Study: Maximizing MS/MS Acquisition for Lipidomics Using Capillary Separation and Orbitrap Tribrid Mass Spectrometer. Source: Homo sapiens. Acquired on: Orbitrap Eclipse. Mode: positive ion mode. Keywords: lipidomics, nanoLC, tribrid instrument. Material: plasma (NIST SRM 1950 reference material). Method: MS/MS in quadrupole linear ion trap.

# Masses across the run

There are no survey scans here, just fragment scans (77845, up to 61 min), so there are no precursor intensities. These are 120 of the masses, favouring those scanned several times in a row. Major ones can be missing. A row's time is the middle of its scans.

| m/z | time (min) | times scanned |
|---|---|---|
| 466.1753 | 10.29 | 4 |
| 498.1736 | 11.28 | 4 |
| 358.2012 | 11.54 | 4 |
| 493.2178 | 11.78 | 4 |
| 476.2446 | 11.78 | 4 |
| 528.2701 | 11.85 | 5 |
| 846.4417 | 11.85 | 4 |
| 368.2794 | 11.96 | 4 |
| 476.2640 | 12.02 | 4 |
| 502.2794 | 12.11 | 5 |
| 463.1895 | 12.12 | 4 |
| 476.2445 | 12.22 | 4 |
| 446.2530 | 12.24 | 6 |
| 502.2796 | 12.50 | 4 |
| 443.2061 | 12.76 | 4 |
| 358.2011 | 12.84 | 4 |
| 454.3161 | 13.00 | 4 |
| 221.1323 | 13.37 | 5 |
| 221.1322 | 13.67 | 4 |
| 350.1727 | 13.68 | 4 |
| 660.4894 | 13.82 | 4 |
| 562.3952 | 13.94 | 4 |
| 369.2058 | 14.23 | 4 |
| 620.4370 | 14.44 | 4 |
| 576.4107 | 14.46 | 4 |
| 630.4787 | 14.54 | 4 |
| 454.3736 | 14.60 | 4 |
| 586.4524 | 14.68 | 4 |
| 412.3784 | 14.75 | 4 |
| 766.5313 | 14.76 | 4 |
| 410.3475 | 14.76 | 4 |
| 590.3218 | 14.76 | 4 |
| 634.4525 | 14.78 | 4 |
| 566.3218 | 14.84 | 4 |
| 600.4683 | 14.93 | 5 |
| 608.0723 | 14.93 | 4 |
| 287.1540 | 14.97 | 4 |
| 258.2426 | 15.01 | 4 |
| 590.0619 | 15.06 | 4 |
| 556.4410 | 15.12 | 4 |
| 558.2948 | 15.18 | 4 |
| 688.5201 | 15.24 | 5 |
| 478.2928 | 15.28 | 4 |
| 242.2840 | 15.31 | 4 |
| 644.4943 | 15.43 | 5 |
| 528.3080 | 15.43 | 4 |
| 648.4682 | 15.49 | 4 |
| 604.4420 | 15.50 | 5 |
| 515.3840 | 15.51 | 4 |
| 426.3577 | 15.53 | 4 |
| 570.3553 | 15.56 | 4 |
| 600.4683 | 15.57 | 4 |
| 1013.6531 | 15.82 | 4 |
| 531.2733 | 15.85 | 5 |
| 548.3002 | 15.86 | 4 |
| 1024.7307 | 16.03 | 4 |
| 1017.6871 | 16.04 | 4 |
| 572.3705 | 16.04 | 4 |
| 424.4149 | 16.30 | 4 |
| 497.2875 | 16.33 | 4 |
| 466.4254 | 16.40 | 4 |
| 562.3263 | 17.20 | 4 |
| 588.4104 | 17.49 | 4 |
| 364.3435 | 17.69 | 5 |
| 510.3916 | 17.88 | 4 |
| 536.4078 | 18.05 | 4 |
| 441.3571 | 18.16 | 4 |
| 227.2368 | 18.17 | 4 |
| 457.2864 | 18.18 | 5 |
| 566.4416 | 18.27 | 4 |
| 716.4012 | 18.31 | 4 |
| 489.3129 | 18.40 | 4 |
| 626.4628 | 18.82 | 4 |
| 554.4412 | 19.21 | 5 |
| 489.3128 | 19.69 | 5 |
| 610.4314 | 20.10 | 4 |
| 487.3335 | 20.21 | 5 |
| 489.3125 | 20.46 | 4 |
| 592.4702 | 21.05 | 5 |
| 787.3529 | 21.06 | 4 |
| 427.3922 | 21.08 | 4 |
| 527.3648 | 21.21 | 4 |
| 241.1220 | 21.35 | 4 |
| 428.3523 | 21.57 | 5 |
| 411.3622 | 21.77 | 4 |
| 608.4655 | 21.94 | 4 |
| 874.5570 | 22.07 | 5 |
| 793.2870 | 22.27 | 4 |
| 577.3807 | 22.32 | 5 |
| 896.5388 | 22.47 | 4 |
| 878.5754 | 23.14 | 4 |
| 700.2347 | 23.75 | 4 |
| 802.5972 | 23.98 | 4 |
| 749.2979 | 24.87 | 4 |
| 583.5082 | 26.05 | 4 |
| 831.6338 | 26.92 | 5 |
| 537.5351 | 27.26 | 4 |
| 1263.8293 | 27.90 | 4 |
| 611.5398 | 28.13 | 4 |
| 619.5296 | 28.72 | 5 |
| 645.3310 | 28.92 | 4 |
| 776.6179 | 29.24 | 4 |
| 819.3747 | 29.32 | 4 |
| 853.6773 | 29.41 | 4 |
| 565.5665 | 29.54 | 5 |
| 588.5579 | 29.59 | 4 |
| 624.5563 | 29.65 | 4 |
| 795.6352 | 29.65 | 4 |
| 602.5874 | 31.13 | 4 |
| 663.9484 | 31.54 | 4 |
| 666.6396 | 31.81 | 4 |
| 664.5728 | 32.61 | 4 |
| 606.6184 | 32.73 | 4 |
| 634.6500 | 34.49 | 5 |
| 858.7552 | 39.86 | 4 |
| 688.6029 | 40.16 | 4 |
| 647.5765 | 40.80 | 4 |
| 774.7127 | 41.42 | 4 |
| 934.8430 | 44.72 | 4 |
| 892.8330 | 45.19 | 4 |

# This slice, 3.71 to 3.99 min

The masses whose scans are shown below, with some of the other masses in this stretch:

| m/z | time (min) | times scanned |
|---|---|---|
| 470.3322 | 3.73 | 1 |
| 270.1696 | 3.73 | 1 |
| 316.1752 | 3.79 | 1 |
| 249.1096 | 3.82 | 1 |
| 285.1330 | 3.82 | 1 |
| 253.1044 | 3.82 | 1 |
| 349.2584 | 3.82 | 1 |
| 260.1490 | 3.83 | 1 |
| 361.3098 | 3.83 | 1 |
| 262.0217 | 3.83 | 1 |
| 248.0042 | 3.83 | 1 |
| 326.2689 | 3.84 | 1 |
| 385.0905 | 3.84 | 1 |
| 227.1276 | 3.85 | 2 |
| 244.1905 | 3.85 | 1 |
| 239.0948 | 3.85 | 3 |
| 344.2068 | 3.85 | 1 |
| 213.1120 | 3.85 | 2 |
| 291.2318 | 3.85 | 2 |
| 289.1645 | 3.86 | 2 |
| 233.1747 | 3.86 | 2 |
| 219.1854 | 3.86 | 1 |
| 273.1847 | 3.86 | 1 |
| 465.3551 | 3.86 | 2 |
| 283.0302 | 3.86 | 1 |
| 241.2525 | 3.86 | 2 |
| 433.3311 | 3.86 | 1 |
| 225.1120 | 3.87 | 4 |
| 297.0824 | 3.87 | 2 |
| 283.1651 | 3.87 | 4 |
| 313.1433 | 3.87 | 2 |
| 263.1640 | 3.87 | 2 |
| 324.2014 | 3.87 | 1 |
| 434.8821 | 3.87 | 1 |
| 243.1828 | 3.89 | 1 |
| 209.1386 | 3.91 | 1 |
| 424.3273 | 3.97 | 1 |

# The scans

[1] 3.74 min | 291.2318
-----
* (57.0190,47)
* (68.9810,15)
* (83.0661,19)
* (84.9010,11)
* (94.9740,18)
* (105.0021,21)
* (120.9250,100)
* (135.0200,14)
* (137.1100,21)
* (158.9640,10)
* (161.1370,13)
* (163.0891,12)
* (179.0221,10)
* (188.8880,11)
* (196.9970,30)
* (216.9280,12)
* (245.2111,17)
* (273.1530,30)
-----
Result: Best ion formula, uncertain: C19H31O2+. Much of the strong signal is not assigned to this ion.

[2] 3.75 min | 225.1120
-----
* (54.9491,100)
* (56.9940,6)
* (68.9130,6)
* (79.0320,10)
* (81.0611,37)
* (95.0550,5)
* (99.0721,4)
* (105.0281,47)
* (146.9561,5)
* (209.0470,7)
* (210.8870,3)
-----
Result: Ion formula C12H17O4+; adduct and structure open. A better scan would help confirm this.

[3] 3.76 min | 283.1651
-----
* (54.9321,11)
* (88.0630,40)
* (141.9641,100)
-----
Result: Best ion formula, uncertain: C14H23N2O4+. A better scan would help confirm this. Much of the strong signal is not assigned to this ion.

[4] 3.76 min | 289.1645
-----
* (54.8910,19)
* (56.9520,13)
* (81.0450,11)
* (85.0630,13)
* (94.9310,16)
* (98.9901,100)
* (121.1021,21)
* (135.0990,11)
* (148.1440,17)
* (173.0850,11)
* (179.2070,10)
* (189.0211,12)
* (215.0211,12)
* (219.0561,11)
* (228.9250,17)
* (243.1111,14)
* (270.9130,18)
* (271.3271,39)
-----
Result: Precursor loses C2H8NO4P to 148.1440.

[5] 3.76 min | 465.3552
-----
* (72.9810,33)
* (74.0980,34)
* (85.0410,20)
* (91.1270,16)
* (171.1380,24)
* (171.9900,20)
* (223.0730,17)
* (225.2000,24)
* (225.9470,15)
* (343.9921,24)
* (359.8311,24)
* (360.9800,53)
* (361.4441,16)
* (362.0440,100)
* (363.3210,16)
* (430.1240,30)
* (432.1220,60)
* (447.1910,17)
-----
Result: No annotation.

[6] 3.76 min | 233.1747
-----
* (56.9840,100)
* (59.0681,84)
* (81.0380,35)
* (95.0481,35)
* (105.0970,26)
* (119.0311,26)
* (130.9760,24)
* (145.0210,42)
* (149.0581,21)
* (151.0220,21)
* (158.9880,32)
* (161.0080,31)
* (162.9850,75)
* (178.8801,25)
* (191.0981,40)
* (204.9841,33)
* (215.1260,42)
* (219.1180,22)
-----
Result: No confident match or formula.

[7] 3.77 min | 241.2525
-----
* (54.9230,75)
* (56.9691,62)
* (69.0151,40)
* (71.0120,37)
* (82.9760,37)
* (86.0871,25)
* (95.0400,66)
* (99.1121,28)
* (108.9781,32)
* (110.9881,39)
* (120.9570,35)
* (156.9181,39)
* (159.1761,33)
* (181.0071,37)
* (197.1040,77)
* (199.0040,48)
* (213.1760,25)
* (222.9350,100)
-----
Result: Not annotated.

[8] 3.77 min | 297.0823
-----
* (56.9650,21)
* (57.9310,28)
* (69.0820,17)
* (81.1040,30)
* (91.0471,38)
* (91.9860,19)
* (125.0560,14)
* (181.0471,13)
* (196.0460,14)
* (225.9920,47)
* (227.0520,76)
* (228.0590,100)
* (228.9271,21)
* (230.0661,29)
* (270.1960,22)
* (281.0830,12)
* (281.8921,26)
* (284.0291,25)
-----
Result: Unknown.

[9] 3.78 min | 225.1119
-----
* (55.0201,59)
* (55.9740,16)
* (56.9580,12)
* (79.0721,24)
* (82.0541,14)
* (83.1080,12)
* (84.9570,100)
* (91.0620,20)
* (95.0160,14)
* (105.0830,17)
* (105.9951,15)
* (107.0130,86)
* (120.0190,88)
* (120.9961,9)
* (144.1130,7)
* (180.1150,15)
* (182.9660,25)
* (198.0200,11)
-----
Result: Ion formula C12H17O4+; adduct and structure open. A better scan would help confirm this. Much of the strong signal is not assigned to this ion.

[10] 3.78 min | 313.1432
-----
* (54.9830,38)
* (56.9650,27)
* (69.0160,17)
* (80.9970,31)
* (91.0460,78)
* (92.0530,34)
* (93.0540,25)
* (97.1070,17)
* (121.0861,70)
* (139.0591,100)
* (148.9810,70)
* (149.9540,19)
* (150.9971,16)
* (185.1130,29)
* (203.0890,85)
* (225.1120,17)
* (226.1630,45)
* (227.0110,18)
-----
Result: No confident match or formula.

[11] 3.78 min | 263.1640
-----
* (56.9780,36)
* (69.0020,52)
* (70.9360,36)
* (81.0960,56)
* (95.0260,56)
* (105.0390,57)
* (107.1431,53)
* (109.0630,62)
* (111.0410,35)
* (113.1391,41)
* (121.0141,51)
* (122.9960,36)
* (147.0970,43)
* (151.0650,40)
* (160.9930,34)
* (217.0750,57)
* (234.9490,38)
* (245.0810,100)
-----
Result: Best ion formula, uncertain: C16H23O3+. Much of the strong signal is not assigned to this ion.

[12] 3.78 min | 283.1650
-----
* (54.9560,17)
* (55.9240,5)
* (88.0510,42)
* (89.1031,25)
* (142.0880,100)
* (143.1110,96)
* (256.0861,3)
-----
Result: Best ion formula, uncertain: C14H23N2O4+. A better scan would help confirm this. Much of the strong signal is not assigned to this ion.

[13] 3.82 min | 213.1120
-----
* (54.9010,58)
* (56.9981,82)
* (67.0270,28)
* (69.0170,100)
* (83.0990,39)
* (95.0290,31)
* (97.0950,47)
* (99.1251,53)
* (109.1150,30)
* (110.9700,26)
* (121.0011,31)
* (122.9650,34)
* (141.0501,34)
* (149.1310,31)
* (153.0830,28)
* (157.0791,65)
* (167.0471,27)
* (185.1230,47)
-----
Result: Best ion formula, uncertain: C11H17O4+. This ion alone may not settle the call. Much of the strong signal is not assigned to this ion.

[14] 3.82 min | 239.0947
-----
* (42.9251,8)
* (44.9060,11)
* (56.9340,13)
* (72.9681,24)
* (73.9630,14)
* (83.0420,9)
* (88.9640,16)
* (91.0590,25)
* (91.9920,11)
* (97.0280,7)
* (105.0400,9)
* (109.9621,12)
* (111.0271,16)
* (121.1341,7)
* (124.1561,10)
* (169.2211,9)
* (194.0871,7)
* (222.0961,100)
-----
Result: Not annotated.

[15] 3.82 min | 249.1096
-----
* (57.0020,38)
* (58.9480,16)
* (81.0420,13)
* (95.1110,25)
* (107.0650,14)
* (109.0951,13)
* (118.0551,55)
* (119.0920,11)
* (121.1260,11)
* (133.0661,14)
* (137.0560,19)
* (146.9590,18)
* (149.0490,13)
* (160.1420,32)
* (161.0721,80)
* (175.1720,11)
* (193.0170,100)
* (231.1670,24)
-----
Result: Best ion formula, uncertain: C12H18NaO4+. This ion alone may not settle the call. Much of the strong signal is not assigned to this ion.

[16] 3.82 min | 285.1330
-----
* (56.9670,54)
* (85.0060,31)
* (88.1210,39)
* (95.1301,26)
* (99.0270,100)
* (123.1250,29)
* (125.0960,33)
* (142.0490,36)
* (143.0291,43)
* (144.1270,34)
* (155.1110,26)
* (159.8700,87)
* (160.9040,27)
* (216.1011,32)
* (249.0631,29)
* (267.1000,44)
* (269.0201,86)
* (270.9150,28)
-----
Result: Unknown.

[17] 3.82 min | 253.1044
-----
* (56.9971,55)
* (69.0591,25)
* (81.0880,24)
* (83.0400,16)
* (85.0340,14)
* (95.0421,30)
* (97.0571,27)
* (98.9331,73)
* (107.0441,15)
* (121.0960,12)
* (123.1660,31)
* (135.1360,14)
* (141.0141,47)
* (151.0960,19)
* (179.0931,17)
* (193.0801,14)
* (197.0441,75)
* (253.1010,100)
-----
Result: Unknown.

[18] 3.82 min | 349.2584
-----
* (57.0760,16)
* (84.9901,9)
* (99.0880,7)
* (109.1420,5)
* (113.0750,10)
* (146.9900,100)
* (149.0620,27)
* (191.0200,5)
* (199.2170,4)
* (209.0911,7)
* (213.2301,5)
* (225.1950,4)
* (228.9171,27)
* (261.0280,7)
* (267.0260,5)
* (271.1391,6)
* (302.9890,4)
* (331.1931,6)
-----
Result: Best ion formula, uncertain: C18H37O6+. A better scan would help confirm this. Much of the strong signal is not assigned to this ion.

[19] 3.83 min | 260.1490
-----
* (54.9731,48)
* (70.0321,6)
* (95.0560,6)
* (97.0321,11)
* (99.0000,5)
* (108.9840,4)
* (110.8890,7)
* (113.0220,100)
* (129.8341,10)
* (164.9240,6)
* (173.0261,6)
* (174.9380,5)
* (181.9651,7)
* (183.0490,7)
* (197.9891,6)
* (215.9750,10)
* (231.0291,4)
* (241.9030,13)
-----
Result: Best ion formula, uncertain: C12H22NO5+. A better scan would help confirm this.
Annotated peaks: 113.0220 C5H5O3+

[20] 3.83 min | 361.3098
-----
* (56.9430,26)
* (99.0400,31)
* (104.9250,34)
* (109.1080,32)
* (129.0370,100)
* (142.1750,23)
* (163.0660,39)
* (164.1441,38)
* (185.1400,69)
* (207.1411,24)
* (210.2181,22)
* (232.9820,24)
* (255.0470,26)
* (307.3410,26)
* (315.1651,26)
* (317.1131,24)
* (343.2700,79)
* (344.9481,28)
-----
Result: Unknown.

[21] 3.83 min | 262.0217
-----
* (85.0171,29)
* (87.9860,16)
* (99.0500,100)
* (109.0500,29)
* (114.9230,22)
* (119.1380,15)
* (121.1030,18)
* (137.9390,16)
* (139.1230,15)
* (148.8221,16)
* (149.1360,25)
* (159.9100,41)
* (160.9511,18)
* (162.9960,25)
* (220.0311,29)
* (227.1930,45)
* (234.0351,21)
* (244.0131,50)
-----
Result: Not annotated.

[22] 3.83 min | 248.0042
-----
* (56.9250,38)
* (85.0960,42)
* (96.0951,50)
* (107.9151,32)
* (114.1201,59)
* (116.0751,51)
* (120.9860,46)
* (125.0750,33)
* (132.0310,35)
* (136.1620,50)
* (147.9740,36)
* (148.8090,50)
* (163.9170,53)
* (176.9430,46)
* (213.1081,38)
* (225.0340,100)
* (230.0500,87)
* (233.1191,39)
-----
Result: No confident match or formula.

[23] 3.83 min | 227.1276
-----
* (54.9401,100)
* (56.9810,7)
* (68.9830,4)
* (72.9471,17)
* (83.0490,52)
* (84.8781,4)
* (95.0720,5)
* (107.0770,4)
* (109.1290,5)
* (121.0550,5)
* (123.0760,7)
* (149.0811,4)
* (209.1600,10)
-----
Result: Ion formula C12H19O4+; adduct and structure open. A better scan would help confirm this. Much of the strong signal is not assigned to this ion.

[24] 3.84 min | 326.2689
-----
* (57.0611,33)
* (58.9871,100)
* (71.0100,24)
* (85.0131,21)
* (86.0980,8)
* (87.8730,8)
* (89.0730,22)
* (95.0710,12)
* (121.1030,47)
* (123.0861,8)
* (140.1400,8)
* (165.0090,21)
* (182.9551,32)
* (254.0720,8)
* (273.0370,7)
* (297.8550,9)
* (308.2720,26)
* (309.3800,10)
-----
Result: Best ion formula, uncertain: C19H36NO3+. Much of the strong signal is not assigned to this ion.

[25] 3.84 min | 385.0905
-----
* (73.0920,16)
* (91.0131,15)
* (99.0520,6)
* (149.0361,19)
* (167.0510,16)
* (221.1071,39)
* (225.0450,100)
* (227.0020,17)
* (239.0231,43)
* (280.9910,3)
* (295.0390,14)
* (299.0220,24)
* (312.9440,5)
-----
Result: Reads as siloxane background ion. A better scan would help confirm this.

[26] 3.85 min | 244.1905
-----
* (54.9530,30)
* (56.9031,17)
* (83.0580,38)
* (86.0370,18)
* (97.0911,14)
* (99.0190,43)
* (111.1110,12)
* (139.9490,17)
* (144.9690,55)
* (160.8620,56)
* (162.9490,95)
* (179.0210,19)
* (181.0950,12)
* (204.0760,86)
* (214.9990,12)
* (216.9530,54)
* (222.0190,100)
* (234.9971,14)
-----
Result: Best ion formula, uncertain: C13H26NO3+. Much of the strong signal is not assigned to this ion.

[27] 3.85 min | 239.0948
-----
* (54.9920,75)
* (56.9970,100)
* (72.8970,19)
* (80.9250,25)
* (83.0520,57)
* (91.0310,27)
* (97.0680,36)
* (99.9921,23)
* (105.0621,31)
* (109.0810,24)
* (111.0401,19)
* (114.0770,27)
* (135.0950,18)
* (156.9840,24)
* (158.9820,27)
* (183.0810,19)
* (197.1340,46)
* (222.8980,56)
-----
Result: No confident match or formula.

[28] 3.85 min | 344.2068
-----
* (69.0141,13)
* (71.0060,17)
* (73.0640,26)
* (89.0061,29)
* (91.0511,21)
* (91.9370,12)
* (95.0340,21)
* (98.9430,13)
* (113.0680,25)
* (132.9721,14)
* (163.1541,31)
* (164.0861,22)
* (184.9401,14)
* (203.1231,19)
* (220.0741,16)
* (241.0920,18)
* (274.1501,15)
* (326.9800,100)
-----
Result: Not annotated.

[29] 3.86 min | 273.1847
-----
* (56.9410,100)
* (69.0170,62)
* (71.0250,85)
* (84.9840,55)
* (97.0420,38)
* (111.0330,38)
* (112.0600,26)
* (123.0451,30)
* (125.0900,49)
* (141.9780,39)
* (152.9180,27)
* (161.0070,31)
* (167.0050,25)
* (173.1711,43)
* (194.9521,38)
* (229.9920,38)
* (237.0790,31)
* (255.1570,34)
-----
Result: No annotation.

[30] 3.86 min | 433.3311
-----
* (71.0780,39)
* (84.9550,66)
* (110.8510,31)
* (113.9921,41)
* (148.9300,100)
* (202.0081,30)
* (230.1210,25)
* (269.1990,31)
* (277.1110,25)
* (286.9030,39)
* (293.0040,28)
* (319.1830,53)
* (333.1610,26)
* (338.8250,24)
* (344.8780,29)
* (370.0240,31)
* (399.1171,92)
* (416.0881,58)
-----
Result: Best ion formula, uncertain: C27H45O4+. Much of the strong signal is not assigned to this ion.

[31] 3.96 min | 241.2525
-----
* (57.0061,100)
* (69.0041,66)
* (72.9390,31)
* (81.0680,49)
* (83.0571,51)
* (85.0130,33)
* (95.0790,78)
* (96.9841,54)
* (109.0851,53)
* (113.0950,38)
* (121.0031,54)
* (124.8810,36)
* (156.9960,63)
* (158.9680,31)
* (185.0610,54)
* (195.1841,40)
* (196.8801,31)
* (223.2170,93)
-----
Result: Best ion formula, uncertain: C16H33O+. Much of the strong signal is not assigned to this ion.

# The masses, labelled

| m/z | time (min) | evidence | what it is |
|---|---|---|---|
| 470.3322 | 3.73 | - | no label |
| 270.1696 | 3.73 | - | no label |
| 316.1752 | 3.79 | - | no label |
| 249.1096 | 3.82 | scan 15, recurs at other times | tentatively C12H18NaO4+ (the spectrum may be mixed) (perhaps background, or a peak's tail) |
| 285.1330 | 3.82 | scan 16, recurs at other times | no label (perhaps background, or a peak's tail) |
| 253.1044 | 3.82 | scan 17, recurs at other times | no label (perhaps background, or a peak's tail) |
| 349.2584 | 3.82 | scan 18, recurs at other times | tentatively C18H37O6+ (the spectrum may be mixed) (perhaps background, or a peak's tail) |
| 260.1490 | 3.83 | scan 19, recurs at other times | tentatively C12H22NO5+ (perhaps background, or a peak's tail) |
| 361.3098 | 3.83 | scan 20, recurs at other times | no label (perhaps background, or a peak's tail) |
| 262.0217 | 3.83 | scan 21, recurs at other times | no label (perhaps background, or a peak's tail) |
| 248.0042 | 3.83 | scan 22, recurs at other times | no label (perhaps background, or a peak's tail) |
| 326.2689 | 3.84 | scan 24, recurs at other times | tentatively C19H36NO3+ (the spectrum may be mixed) (perhaps background, or a peak's tail) |
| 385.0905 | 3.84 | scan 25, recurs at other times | probably a siloxane background ion (perhaps background, or a peak's tail) |
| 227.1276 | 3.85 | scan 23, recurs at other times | probably C12H19O4+ (the spectrum may be mixed) (perhaps background, or a peak's tail) |
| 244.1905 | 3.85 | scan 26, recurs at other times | tentatively C13H26NO3+ (the spectrum may be mixed) (perhaps background, or a peak's tail) |
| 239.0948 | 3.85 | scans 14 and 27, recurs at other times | no label (perhaps background, or a peak's tail) |
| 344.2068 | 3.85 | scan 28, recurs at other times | no label (perhaps background, or a peak's tail) |
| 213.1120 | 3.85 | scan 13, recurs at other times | tentatively C11H17O4+ (the spectrum may be mixed) (perhaps background, or a peak's tail) |
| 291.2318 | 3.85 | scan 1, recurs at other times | tentatively C19H31O2+ (the spectrum may be mixed) (perhaps background, or a peak's tail) |
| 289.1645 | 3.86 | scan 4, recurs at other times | no label (perhaps background, or a peak's tail) |
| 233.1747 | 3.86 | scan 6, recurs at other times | no label (perhaps background, or a peak's tail) |
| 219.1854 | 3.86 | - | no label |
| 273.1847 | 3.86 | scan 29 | no label |
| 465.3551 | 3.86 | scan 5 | no label |
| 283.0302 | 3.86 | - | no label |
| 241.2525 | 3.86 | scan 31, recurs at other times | tentatively C16H33O+ (the spectrum may be mixed) (perhaps background, or a peak's tail) |
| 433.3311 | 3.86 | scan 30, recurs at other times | tentatively C27H45O4+ (the spectrum may be mixed) (perhaps background, or a peak's tail) |
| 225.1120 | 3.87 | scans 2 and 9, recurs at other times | probably C12H17O4+ (perhaps background, or a peak's tail) |
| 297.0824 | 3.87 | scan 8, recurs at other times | no label (perhaps background, or a peak's tail) |
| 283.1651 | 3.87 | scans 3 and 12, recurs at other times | tentatively C14H23N2O4+ (the spectrum may be mixed) (perhaps background, or a peak's tail) |
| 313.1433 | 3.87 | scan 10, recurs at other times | no label (perhaps background, or a peak's tail) |
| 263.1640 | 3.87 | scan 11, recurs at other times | tentatively C16H23O3+ (the spectrum may be mixed) (perhaps background, or a peak's tail) |
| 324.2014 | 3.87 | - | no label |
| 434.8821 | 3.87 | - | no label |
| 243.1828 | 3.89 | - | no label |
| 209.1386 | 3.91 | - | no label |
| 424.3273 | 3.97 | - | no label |